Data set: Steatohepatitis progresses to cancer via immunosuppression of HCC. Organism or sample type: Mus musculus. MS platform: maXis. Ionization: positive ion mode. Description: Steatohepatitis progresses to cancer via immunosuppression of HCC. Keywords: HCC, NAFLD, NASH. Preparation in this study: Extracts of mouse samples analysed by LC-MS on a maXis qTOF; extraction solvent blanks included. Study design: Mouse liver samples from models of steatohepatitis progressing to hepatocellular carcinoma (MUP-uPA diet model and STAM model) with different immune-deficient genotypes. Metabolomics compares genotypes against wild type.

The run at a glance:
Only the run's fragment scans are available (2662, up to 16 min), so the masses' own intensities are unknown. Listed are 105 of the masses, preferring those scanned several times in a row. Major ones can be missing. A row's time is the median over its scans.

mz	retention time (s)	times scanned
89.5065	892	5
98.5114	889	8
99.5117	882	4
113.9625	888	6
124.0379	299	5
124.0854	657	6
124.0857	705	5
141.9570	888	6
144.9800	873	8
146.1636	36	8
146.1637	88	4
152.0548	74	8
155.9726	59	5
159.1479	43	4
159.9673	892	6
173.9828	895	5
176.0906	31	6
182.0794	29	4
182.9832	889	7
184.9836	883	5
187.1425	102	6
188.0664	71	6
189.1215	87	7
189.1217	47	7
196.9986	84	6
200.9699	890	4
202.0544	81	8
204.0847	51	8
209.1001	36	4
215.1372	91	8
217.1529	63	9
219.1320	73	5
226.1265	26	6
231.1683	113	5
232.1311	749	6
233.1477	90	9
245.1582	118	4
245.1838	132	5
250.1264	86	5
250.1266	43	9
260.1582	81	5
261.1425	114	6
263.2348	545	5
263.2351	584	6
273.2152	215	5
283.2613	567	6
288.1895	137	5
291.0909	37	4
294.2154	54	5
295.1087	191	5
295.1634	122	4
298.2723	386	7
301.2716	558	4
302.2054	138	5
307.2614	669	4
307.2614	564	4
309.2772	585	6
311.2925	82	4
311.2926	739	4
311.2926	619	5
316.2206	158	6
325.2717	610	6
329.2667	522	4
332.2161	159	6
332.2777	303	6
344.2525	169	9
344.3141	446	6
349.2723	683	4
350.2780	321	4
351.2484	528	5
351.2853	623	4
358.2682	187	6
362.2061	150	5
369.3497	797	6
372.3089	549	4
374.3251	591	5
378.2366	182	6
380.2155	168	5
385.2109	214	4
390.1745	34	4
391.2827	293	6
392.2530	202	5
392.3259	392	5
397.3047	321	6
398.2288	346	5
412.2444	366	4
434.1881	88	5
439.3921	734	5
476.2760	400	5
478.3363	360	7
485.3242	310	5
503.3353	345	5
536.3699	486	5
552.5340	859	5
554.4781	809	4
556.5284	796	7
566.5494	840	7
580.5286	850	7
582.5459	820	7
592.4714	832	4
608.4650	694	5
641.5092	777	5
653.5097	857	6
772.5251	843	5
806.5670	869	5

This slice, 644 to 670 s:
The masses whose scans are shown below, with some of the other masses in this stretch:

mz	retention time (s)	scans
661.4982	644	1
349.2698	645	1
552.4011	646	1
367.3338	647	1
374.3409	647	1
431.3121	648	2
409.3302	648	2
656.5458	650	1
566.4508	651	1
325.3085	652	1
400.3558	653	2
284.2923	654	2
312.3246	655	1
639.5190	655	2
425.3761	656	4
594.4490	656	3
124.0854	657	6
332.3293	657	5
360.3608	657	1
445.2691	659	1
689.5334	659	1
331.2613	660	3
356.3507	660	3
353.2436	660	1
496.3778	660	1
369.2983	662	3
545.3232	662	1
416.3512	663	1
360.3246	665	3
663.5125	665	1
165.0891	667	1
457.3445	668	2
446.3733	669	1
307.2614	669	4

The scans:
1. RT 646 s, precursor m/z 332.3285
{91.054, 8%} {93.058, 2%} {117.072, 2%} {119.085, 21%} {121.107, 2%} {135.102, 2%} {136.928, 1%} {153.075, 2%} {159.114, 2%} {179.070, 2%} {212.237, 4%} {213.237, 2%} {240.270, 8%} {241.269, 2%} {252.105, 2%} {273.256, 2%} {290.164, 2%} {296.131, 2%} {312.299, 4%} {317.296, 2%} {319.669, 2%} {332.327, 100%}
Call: Ion formula probably C23H42N+. A better scan would help confirm this. Estimated probability 0.84.
Annotated peaks: m/z 91.054 C7H7+; m/z 119.085 C9H11+; m/z 212.237 C14H30N+; m/z 273.256 C20H33+ loss of C3H9N; m/z 332.327 precursor

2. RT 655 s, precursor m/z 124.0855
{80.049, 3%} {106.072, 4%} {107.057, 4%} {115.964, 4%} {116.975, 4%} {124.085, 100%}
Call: Ion formula C6H10N3+; adduct and structure open. A better scan would help confirm this.

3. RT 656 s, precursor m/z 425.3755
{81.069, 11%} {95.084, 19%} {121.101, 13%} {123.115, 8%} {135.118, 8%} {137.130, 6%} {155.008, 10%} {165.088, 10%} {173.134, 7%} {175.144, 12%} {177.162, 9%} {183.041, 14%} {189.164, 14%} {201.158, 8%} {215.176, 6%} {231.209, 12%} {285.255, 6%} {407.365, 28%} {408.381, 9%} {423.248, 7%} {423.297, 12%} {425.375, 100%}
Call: Ion formula C30H49O+; adduct and structure open. Estimated probability 1.00.
Annotated peaks: m/z 81.069 C6H9+; m/z 95.084 C7H11+; m/z 121.101 C9H13+; m/z 123.115 C9H15+; m/z 137.130 C10H17+; m/z 177.162 C13H21+; m/z 189.164 C14H21+; m/z 215.176 C16H23+; m/z 231.209 C17H27+; m/z 285.255 C21H33+; m/z 407.365 C30H47+ loss of H2O; m/z 425.375 precursor
Ranked candidates: Lupenone, C=C(C)C1CCC2(C)CCC3(C)C(CCC4C5(C)CCC(=O)C(C)(C)C5CCC43C)C12 as [M+H]+, p=0.07; Faradiol, CC1=CCC2(C)C(O)CC3(C)C(CCC4C5(C)CCC(O)C(C)(C)C5CCC43C)C2C1C as [M+H-H2O]+, p=0.04; none of these, p=0.89

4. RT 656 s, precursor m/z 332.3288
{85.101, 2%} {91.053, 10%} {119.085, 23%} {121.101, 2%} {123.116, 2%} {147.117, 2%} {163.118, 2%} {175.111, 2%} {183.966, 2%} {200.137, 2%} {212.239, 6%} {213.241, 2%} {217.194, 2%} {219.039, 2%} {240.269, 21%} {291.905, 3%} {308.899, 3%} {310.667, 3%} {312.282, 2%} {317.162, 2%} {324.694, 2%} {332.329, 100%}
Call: Ion formula probably C23H42N+. Estimated probability 0.86.
Annotated peaks: m/z 85.101 C6H13+; m/z 91.053 C7H7+; m/z 119.085 C9H11+; m/z 121.101 C9H13+; m/z 123.116 C9H15+; m/z 147.117 C11H15+; m/z 217.194 C16H25+; m/z 240.269 C16H34N+ loss of C7H8; m/z 332.329 precursor

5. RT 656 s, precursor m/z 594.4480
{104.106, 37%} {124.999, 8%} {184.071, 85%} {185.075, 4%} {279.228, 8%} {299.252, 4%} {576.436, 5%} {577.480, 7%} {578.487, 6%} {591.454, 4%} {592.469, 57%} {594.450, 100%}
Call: lysophosphatidylcholine; LPC 23:0; C31H64NO7P; [M+H]+.
Annotated peaks: m/z 104.106 C5H14NO+; m/z 124.999 C2H6O4P+; m/z 184.071 C5H15NO4P+; m/z 279.228 C18H31O2+; m/z 576.436 C31H63NO6P+ loss of H2O; m/z 594.450 precursor

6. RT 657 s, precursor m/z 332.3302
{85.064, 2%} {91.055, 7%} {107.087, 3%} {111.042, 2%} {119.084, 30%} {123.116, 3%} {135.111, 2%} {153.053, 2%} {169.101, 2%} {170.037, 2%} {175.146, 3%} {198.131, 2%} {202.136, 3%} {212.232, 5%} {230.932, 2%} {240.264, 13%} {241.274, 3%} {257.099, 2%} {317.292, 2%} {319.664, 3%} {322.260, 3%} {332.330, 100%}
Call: Ion formula probably C23H42N+. Estimated probability 0.69.
Annotated peaks: m/z 91.055 C7H7+; m/z 119.084 C9H11+; m/z 123.116 C9H15+; m/z 175.146 C13H19+; m/z 240.264 C16H34N+ loss of C7H8; m/z 332.330 precursor

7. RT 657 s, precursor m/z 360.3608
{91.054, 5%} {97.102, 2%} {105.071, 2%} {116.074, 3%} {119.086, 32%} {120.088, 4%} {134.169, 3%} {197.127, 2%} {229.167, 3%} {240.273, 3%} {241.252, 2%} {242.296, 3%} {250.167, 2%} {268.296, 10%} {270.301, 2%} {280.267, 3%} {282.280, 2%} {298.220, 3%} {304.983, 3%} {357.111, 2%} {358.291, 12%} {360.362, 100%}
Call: Ion formula C25H46N+; adduct and structure open. Estimated probability 0.99.
Annotated peaks: m/z 91.054 C7H7+; m/z 105.071 C8H9+; m/z 119.086 C9H11+; m/z 268.296 C18H38N+ loss of C7H8; m/z 360.362 precursor

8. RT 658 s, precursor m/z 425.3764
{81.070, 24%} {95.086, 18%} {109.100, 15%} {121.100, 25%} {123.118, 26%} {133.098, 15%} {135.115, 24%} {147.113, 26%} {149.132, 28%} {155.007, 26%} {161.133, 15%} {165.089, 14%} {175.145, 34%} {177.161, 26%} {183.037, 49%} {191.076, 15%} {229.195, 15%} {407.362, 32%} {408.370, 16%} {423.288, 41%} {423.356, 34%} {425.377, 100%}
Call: Ion formula C30H49O+; adduct and structure open. Estimated probability 1.00.
Annotated peaks: m/z 81.070 C6H9+; m/z 95.086 C7H11+; m/z 109.100 C8H13+; m/z 121.100 C9H13+; m/z 133.098 C10H13+; m/z 135.115 C10H15+; m/z 149.132 C11H17+; m/z 161.133 C12H17+; m/z 175.145 C13H19+; m/z 177.161 C13H21+; m/z 229.195 C17H25+; m/z 407.362 C30H47+ loss of H2O; m/z 425.377 precursor

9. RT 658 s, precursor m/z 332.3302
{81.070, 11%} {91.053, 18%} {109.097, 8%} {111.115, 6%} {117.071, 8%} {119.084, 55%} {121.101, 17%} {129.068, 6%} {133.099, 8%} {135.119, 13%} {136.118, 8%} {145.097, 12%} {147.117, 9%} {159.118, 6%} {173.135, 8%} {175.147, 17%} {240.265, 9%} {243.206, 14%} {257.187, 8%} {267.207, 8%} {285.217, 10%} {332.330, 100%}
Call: Ion formula probably C23H42N+. Estimated probability 0.68.
Annotated peaks: m/z 81.070 C6H9+; m/z 91.053 C7H7+; m/z 111.115 C8H15+; m/z 119.084 C9H11+; m/z 121.101 C9H13+; m/z 133.099 C10H13+; m/z 175.147 C13H19+; m/z 240.265 C16H34N+ loss of C7H8; m/z 332.330 precursor
Ranked candidates: Benzyl-dimethyl-tetradecylammonium, CCCCCCCCCCCCCC[N+](C)(C)Cc1ccccc1 as [M]+, p=0.07; CC=CC(CC)C(=CC)C(N)C(C)C(C)C(C)=CC(C)C1CCC1 as [M+H]+, p=0.04; dodecyl-[(4-ethylphenyl)methyl]-dimethylazanium, CCCCCCCCCCCC[N+](C)(C)Cc1ccc(CC)cc1 as [M]+, p=0.03; none of these, p=0.86

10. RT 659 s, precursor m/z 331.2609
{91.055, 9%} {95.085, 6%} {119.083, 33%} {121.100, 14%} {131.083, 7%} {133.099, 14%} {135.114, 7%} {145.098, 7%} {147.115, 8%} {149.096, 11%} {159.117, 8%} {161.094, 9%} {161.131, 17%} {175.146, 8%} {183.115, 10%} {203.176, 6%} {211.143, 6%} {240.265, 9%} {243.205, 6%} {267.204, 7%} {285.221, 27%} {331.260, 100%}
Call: Ion formula C22H35O2+; adduct and structure open. A better scan would help confirm this. Estimated probability 0.98.
Annotated peaks: m/z 95.085 C7H11+; m/z 119.083 C9H11+; m/z 121.100 C9H13+; m/z 131.083 C10H11+; m/z 133.099 C10H13+; m/z 135.114 C10H15+; m/z 145.098 C11H13+; m/z 147.115 C11H15+; m/z 149.096 C10H13O+; m/z 161.094 C11H13O+; m/z 161.131 C12H17+; m/z 175.146 C13H19+; m/z 203.176 C15H23+; m/z 285.221 C20H29O+ loss of C2H6O; m/z 331.260 precursor

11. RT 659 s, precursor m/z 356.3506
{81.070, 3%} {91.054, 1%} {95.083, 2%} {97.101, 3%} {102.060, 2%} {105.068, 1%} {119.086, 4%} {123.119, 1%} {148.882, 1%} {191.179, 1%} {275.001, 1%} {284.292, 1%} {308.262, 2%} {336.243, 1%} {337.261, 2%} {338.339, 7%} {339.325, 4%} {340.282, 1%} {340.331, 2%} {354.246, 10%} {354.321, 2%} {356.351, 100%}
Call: Ion formula probably C22H46NO2+.

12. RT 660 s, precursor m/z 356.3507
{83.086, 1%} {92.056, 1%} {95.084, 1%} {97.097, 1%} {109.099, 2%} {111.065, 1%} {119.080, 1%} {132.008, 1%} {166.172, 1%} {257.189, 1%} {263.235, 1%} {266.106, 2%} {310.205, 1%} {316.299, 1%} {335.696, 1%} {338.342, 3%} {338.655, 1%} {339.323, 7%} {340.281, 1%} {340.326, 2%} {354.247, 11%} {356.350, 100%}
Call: Ion formula C22H46NO2+; adduct and structure open.

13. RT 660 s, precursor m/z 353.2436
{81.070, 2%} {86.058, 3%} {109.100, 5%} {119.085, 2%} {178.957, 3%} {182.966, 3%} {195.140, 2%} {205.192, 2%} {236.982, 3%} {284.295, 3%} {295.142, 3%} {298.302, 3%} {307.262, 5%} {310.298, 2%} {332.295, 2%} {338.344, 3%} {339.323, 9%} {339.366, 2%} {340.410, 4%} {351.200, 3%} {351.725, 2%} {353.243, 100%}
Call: Ion formula C22H34NaO2+; adduct and structure open. This ion alone may not settle the call.

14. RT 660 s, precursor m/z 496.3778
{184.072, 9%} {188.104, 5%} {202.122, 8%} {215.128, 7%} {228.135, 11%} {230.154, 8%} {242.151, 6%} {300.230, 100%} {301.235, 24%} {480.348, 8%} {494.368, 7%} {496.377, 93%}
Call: Ion formula C32H50NO3+; adduct and structure open. Estimated probability 0.92.
Annotated peaks: m/z 188.104 C12H14NO+; m/z 202.122 C13H16NO+; m/z 228.135 C15H18NO+; m/z 230.154 C15H20NO+; m/z 242.151 C16H20NO+; m/z 300.230 C20H30NO+; m/z 480.348 C31H46NO3+ loss of CH4; m/z 496.377 precursor

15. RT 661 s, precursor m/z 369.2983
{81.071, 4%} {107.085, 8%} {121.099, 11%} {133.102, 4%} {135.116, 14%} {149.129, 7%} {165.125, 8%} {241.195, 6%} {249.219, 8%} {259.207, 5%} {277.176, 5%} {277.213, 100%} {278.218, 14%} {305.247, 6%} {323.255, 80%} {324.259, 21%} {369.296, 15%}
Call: Ion formula probably C22H41O4+. Some main peaks are unassigned, so the spectrum may be mixed.

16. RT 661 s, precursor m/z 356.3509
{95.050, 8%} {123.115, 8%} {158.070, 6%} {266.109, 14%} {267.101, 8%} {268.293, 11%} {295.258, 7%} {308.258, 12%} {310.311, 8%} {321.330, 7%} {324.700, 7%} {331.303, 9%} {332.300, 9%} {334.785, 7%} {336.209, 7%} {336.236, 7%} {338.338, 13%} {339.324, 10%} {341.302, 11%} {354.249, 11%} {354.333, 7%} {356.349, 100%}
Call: Ion formula probably C22H46NO2+.

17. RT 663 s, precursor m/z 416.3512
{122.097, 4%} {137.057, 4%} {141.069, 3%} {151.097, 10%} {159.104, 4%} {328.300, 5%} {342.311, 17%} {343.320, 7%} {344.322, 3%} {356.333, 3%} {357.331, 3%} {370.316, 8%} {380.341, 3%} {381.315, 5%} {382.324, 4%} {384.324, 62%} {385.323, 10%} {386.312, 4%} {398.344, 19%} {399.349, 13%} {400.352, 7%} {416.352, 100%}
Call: Ion formula probably C27H46NO2+. Estimated probability 0.59.
Annotated peaks: m/z 122.097 C8H12N+; m/z 137.057 C8H9O2+; m/z 141.069 C11H9+; m/z 328.300 C23H38N+ loss of C4H8O2; m/z 342.311 C24H40N+ loss of C3H6O2; m/z 381.315 C27H41O+ loss of H2O + NH3; m/z 384.324 C26H42NO+ loss of CH4O; m/z 416.352 precursor

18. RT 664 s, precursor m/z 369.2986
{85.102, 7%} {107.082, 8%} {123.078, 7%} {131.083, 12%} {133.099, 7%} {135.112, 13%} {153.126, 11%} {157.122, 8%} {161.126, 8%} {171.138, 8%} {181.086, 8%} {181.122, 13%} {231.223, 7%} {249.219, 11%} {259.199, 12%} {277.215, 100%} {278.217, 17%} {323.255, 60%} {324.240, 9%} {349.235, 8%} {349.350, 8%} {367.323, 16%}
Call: Ion formula probably C22H41O4+. A better scan would help confirm this. Some main peaks are unassigned, so the spectrum may be mixed.

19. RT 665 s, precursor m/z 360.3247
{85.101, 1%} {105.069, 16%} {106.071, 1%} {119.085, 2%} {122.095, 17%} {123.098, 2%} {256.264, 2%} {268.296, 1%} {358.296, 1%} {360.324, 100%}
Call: Ion C24H42NO+, likely [M+H]+ of C24H41NO; structure open. A better scan would help confirm this. Estimated probability 0.92.
Annotated peaks: m/z 85.101 C6H13+; m/z 105.069 C8H9+; m/z 119.085 C9H11+; m/z 122.095 C8H12N+; m/z 256.264 C16H34NO+; m/z 268.296 C18H38N+ loss of C6H4O; m/z 360.324 precursor

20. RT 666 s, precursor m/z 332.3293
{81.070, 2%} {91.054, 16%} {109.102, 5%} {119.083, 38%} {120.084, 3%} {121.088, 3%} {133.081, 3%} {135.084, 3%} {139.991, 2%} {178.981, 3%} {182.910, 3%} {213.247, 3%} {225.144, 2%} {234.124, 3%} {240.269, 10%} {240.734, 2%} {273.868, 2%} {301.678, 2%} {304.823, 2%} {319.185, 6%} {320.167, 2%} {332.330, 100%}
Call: Ion formula probably C23H42N+. A better scan would help confirm this. Estimated probability 0.84.
Annotated peaks: m/z 81.070 C6H9+; m/z 91.054 C7H7+; m/z 119.083 C9H11+; m/z 332.330 precursor

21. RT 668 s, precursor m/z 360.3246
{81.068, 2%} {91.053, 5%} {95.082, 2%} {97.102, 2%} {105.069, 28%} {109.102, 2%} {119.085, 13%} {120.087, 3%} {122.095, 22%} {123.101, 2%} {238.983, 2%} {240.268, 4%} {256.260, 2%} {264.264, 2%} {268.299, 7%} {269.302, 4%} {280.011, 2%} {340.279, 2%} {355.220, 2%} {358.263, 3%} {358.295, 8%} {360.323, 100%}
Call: Tentatively C16 0 N-Acyl 2-phenylethylamine, CCCCCCCCCCCCCCCC(=O)NCCc1ccccc1 or a related isomer (C24H41NO, [M+H]+). Estimated probability 0.65.
Annotated peaks: m/z 81.068 C6H9+; m/z 91.053 C7H7+; m/z 97.102 C7H13+; m/z 105.069 C8H9+; m/z 119.085 C9H11+; m/z 122.095 C8H12N+; m/z 240.268 C16H34N+; m/z 256.260 C16H34NO+; m/z 264.264 C18H34N+ loss of C6H8O; m/z 268.299 C18H38N+ loss of C6H4O; m/z 360.323 precursor
Ranked candidates for C24H41NO [M+H]+: C16 0 N-Acyl 2-phenylethylamine, CCCCCCCCCCCCCCCC(=O)NCCc1ccccc1, p=0.42; N-[(4-methylphenyl)methyl]hexadecanamide, CCCCCCCCCCCCCCCC(=O)NCc1ccc(C)cc1, p=0.04; none of these, p=0.54

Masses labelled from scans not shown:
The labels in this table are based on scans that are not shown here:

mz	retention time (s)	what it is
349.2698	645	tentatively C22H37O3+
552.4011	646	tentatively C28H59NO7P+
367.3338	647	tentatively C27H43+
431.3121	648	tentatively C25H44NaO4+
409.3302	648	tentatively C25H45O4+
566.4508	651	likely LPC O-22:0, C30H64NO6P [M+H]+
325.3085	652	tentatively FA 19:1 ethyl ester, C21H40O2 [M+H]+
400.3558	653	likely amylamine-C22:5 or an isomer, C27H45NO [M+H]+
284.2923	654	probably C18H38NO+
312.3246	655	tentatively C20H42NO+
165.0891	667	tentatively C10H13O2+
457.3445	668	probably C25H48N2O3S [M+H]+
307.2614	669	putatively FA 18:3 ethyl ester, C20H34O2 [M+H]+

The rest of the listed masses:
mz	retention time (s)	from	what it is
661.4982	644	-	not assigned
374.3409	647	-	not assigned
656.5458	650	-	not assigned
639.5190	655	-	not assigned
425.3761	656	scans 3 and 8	C30H49O+
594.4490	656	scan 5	LPC 23:0, C31H64NO7P [M+H]+
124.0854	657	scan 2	probably C6H10N3+
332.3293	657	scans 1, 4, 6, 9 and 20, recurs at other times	tentatively C23H42N+ (perhaps background, or a peak's tail)
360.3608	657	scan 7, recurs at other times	C25H46N+ (perhaps background, or a peak's tail)
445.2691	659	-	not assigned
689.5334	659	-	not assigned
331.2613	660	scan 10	probably C22H35O2+
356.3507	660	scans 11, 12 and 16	tentatively C22H46NO2+
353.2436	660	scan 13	probably C22H34NaO2+
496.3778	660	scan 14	C32H50NO3+
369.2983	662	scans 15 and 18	tentatively C22H41O4+ (the spectrum may be mixed)
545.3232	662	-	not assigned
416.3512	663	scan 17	tentatively C27H46NO2+
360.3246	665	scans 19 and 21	tentatively C16 0 N-Acyl 2-phenylethylamine or an isomer, C24H41NO [M+H]+
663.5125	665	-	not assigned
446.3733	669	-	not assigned